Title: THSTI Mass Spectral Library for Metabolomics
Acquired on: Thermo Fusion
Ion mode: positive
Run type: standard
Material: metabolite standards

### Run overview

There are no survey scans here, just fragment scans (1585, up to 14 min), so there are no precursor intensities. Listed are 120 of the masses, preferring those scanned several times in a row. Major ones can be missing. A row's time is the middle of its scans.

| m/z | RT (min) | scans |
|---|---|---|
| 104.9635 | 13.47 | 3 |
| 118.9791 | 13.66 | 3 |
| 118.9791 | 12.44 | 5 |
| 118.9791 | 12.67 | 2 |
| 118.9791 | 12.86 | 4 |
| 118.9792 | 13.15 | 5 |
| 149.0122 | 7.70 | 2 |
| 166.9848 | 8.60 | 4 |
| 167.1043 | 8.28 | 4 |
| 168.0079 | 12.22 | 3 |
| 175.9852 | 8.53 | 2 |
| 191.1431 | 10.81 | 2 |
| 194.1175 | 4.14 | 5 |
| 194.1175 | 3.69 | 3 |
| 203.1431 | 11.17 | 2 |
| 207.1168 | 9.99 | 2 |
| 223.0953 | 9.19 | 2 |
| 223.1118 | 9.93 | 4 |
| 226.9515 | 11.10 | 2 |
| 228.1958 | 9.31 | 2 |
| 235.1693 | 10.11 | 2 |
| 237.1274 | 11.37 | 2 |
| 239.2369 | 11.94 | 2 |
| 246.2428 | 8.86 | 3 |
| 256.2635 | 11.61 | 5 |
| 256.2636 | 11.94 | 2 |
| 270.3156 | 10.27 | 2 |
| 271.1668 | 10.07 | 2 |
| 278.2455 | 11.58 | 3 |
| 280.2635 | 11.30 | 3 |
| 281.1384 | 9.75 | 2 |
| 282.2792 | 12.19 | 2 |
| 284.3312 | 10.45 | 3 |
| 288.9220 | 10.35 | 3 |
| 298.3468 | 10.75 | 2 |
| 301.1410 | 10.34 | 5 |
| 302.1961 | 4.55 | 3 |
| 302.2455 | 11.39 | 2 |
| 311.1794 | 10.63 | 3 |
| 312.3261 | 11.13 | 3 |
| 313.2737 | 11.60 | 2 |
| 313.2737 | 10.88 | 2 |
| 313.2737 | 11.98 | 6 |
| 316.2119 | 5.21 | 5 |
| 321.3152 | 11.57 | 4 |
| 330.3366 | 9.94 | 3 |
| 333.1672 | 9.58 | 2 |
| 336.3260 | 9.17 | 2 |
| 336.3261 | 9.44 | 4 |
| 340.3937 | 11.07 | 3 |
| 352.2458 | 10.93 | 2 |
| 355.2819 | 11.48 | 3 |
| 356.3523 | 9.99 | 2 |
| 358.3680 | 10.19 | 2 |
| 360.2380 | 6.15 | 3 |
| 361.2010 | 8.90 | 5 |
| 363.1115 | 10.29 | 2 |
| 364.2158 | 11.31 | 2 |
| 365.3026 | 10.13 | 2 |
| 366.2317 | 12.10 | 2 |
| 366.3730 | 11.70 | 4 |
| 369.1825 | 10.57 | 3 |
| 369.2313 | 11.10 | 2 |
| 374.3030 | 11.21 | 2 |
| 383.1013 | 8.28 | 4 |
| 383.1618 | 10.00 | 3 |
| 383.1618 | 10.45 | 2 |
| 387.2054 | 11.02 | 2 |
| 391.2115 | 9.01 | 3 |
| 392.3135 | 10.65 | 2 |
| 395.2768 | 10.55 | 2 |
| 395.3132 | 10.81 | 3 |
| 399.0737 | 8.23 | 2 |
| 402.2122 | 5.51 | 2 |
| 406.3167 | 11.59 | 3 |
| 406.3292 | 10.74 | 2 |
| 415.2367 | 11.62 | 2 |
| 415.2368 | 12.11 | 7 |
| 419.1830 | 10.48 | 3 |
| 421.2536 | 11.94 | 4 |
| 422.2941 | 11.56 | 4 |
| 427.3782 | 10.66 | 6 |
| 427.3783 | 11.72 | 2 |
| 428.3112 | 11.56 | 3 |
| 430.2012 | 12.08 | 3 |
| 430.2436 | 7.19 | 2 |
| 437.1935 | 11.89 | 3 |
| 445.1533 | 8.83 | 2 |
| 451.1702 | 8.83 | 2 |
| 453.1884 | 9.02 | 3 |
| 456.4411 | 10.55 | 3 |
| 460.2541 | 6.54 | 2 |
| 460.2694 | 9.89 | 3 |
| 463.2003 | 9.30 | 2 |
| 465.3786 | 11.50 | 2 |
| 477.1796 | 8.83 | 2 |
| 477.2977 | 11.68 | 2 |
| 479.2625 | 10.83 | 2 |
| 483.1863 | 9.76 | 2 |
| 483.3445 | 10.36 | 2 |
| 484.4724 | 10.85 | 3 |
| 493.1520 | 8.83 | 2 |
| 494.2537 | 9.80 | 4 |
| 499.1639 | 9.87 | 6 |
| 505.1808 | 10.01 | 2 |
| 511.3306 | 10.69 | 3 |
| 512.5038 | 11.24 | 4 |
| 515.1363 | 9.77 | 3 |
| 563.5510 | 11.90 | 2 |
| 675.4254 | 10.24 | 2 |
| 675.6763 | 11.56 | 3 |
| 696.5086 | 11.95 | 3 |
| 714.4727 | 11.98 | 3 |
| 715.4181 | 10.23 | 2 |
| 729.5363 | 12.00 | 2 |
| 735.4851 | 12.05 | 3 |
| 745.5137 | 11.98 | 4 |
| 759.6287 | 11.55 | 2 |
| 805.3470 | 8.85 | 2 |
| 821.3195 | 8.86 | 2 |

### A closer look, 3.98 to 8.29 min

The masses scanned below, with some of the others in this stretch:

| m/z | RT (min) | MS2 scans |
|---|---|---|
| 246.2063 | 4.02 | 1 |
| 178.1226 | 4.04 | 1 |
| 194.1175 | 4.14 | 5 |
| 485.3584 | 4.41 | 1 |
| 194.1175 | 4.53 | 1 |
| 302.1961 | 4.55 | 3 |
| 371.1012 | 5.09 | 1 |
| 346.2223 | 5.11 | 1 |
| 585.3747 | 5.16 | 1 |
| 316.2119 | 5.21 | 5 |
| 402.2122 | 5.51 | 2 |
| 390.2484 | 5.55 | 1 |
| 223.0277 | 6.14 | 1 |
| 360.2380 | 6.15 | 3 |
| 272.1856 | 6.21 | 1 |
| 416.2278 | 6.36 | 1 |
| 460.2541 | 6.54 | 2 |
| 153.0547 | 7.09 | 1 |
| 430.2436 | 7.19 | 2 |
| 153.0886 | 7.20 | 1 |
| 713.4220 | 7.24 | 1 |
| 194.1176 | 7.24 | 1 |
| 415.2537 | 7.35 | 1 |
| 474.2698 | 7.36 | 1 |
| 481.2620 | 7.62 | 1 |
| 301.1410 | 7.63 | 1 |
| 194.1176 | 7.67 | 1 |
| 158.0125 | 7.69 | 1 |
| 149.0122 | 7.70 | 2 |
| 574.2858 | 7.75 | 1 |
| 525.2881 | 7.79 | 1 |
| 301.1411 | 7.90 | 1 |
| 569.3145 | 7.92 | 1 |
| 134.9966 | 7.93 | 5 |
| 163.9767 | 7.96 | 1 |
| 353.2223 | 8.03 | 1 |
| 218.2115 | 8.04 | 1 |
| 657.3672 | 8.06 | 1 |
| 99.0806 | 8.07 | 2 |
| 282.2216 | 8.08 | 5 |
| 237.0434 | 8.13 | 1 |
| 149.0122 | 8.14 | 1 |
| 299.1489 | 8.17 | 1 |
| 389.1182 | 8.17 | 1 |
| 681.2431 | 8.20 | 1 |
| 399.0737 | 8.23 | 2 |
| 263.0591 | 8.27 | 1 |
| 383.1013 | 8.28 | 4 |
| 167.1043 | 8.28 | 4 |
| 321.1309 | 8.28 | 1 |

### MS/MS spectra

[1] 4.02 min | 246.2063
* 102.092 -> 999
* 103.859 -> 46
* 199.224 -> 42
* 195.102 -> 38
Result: C13H28NO3+; most likely C13H27NO3 as [M+H]+. No structure assigned.
Peaks:
102.092: C5H12NO+

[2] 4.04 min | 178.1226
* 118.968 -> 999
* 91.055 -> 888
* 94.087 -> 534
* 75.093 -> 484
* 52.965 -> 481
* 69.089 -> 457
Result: Composition C11H16NO+; not identified further. A better scan would help confirm this. Much of the strong signal is not assigned to this ion.

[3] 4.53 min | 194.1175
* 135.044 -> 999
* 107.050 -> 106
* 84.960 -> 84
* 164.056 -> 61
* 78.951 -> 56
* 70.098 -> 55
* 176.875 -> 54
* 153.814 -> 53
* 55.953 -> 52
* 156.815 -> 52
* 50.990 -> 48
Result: Composition C11H16NO2+; not identified further. A better scan would help confirm this.
Peaks:
107.050: C7H7O+ (loss of C4H9NO)
135.044: C8H7O2+ (loss of C3H9N)

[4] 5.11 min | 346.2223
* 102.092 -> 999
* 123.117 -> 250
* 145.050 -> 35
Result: C17H32NO6+; most likely C17H31NO6 as [M+H]+. No structure assigned.
Peaks:
102.092: C5H12NO+
123.117: C9H15+
Possible structures for C17H31NO6 [M+H]+ (probability):
CC1(C)CC(OC(=O)CCC(=O)OCCO)CC(C)(C)N1CCO (in silico) (0.16)
CC1(C)CC(OCCOC(=O)CCC(=O)O)CC(C)(C)N1CCO (in silico) (0.05)
none of these (0.79)

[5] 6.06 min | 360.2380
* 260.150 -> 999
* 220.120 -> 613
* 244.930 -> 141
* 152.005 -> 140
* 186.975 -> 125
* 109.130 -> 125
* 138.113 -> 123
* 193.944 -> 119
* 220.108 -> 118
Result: Ion formula probably C18H34NO6+.

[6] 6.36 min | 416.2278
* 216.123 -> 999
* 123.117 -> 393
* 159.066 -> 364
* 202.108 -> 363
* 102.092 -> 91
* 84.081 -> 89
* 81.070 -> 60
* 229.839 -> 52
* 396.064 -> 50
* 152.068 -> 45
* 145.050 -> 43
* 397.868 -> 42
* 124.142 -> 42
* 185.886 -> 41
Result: C20H34NO8+; most likely C20H33NO8 as [M+H]+. No structure assigned.
Peaks:
81.070: C6H9+
84.081: C5H10N+
102.092: C5H12NO+
123.117: C9H15+
145.050: C6H9O4+
159.066: C7H11O4+
202.108: C9H16NO4+
216.123: C10H18NO4+

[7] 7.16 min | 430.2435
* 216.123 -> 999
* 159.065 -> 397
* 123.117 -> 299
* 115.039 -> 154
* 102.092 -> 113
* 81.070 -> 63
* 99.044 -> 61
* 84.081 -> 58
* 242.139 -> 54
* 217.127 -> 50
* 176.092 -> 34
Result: Composition C21H36NO8+; not identified further.
Peaks:
81.070: C6H9+
84.081: C5H10N+
99.044: C5H7O2+
102.092: C5H12NO+
115.039: C5H7O3+
123.117: C9H15+
159.065: C7H11O4+
216.123: C10H18NO4+
242.139: C12H20NO4+

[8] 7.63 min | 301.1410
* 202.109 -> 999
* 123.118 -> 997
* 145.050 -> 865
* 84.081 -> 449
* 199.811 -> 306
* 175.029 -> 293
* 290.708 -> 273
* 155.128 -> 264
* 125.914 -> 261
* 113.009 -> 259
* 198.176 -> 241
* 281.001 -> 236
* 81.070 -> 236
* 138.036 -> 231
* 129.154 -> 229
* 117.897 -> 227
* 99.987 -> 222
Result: Fragments with one fitting formula: 145.050 C6H9O4+, 84.081 C5H10N+, 81.070 C6H9+. Often a marker: 84.081 (lysine or pipecolate immonium); isomers are possible.

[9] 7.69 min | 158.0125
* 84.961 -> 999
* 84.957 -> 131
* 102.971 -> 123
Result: Likely inorganic or metal-containing ion.

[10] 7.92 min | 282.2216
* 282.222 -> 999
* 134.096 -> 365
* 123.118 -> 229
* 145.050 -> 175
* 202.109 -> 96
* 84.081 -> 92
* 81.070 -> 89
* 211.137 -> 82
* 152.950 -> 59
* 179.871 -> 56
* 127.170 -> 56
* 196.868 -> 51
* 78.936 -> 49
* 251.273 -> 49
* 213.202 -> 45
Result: C20H28N+; most likely C20H27N as [M+H]+. No structure assigned.
Peaks:
81.070: C6H9+
84.081: C5H10N+
123.118: C9H15+
134.096: C9H12N+
211.137: C15H17N+•
282.222: C20H28N+ (precursor)
Possible structures for C20H27N [M+H]+ (probability):
N-phenyl-4-(2,4,4-trimethylpentan-2-yl)aniline, CC(C)(C)CC(C)(C)c1ccc(Nc2ccccc2)cc1 (0.22)
DBDPA, CC(C)(C)c1ccc(Nc2ccc(C(C)(C)C)cc2)cc1 (0.19)
none of these (0.59)

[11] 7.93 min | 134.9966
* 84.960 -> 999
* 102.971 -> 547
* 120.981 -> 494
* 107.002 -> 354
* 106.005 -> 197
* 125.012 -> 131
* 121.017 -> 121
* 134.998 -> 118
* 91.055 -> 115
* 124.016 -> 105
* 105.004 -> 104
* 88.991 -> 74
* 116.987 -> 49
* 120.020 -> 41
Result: Probably not a sample metabolite as such: calcium adduct ion, CaC2H7O4+.

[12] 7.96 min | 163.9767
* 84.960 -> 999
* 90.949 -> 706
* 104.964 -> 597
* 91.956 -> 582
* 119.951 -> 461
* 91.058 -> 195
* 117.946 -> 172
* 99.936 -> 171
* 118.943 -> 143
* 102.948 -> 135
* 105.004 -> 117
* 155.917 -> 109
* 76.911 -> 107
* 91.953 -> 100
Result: Likely inorganic or metal-containing ion.

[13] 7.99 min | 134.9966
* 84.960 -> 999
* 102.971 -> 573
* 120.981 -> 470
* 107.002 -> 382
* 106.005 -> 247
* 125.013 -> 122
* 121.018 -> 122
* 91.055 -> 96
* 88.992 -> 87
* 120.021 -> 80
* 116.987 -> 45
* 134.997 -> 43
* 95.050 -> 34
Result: Probably not a sample metabolite as such: calcium adduct ion, CaC2H7O4+.

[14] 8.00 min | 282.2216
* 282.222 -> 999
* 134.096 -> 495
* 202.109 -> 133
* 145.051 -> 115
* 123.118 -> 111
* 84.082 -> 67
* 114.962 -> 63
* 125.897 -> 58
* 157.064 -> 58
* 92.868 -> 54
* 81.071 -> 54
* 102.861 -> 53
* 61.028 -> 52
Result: C20H28N+; most likely C20H27N as [M+H]+. No structure assigned. A better scan would help confirm this.
Peaks:
81.071: C6H9+
84.082: C5H10N+
123.118: C9H15+
134.096: C9H12N+
282.222: C20H28N+ (precursor)
Possible structures for C20H27N [M+H]+ (probability):
DBDPA, CC(C)(C)c1ccc(Nc2ccc(C(C)(C)C)cc2)cc1 (0.16)
none of these (0.84)

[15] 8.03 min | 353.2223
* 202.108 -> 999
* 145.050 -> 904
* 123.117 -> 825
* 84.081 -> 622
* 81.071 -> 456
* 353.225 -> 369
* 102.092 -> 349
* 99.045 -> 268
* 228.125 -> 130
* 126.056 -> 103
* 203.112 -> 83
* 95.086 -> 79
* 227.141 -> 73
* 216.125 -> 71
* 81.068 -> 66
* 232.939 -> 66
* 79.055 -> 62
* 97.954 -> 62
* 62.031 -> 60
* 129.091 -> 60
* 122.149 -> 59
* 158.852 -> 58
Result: Fragments with one fitting formula: 145.050 C6H9O4+, 129.091 C7H13O2+, 126.056 C6H8NO2+, 123.117 C9H15+, 95.086 C7H11+, 84.081 C5H10N+, 79.055 C6H7+. Often a marker: 84.081 (lysine or pipecolate immonium); isomers are possible.

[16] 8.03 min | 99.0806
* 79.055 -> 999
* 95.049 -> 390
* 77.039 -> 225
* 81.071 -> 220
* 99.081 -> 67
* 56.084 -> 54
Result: C6H11O+; most likely C6H10O as [M+H]+. No structure assigned.

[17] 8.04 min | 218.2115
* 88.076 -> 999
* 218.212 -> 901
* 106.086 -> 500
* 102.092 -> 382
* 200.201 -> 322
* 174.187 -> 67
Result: Composition C12H28NO2+; not identified further.
Peaks:
200.201: C12H26NO+ (loss of H2O)
218.212: C12H28NO2+ (precursor)

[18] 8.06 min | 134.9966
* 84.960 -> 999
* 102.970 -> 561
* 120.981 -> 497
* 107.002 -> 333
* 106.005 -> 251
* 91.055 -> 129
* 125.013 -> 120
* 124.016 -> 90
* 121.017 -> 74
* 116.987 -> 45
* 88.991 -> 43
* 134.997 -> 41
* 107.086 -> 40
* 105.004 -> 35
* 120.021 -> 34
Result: Probably not a sample metabolite as such: calcium adduct ion, CaC2H7O4+.

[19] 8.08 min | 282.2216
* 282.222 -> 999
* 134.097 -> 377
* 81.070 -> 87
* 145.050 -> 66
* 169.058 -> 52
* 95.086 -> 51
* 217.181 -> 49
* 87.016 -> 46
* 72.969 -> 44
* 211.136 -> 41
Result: C20H28N+; most likely C20H27N as [M+H]+. No structure assigned.
Peaks:
81.070: C6H9+
95.086: C7H11+
134.097: C9H12N+
211.136: C15H17N+•
282.222: C20H28N+ (precursor)
Possible structures for C20H27N [M+H]+ (probability):
DBDPA, CC(C)(C)c1ccc(Nc2ccc(C(C)(C)C)cc2)cc1 (0.20)
none of these (0.80)

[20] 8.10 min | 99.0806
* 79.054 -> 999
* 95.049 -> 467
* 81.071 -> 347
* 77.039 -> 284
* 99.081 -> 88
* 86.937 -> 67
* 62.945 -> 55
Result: C6H11O+; most likely C6H10O as [M+H]+. No structure assigned.

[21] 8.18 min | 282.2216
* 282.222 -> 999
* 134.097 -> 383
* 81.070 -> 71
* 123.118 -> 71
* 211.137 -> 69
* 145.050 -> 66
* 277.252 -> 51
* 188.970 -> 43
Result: C20H28N+; most likely C20H27N as [M+H]+. No structure assigned.
Peaks:
81.070: C6H9+
123.118: C9H15+
134.097: C9H12N+
211.137: C15H17N+•
282.222: C20H28N+ (precursor)
Possible structures for C20H27N [M+H]+ (probability):
DBDPA, CC(C)(C)c1ccc(Nc2ccc(C(C)(C)C)cc2)cc1 (0.23)
none of these (0.77)

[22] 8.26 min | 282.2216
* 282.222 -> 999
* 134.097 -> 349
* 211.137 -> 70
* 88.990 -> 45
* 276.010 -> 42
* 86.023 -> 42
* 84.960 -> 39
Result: C20H28N+; most likely C20H27N as [M+H]+. No structure assigned.
Peaks:
134.097: C9H12N+
211.137: C15H17N+•
282.222: C20H28N+ (precursor)

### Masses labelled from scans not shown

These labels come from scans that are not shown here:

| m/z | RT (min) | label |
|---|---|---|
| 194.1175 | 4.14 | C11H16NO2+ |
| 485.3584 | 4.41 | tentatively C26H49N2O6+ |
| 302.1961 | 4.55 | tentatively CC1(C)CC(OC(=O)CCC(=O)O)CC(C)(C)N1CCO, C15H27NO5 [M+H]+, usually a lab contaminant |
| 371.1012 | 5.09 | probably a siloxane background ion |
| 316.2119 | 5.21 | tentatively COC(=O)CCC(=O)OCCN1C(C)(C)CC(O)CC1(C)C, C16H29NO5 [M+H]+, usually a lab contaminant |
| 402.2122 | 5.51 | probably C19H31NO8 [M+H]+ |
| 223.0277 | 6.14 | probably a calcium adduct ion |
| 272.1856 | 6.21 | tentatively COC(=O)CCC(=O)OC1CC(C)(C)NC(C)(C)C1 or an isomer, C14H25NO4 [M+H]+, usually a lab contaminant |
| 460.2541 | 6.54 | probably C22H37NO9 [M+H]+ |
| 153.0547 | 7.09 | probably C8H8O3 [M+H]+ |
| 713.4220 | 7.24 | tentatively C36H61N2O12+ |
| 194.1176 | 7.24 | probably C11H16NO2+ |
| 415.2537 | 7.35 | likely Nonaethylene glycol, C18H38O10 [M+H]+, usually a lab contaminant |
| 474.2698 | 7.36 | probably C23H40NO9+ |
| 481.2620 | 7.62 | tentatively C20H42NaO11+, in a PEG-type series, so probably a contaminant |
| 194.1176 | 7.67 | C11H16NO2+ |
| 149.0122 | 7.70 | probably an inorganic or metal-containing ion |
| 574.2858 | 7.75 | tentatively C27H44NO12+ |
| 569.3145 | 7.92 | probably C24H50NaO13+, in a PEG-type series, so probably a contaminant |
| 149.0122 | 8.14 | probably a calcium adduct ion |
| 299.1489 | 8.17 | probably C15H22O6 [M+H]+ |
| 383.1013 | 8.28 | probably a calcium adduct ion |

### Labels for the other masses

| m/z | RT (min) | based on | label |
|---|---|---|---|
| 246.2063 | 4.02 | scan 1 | probably C13H27NO3 [M+H]+ |
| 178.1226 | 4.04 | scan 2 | probably C11H16NO+ (the spectrum may be mixed) |
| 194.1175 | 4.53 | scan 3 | probably C11H16NO2+ |
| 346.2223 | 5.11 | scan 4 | probably C17H31NO6 [M+H]+ |
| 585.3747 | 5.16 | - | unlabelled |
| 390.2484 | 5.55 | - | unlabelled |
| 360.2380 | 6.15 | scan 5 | tentatively C18H34NO6+ |
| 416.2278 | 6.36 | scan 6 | probably C20H33NO8 [M+H]+ |
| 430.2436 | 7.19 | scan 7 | C21H36NO8+ |
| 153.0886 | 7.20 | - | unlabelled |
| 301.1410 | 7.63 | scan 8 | unlabelled |
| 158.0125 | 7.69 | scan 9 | probably an inorganic or metal-containing ion |
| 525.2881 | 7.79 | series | likely an ethoxylated polymer, one of a series with steps of C2H4O |
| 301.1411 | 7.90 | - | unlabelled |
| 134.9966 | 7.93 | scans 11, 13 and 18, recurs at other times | probably a calcium adduct ion (perhaps background, or a peak's tail) |
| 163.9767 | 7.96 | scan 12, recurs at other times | probably an inorganic or metal-containing ion (perhaps background, or a peak's tail) |
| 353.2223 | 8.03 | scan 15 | unlabelled |
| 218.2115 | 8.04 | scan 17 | C12H28NO2+ |
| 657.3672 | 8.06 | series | likely an ethoxylated polymer, one of a series with steps of C2H4O |
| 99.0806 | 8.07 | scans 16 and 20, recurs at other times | probably C6H10O [M+H]+ (perhaps background, or a peak's tail) |
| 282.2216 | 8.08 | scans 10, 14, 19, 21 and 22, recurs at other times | probably C20H27N [M+H]+ (perhaps background, or a peak's tail) |
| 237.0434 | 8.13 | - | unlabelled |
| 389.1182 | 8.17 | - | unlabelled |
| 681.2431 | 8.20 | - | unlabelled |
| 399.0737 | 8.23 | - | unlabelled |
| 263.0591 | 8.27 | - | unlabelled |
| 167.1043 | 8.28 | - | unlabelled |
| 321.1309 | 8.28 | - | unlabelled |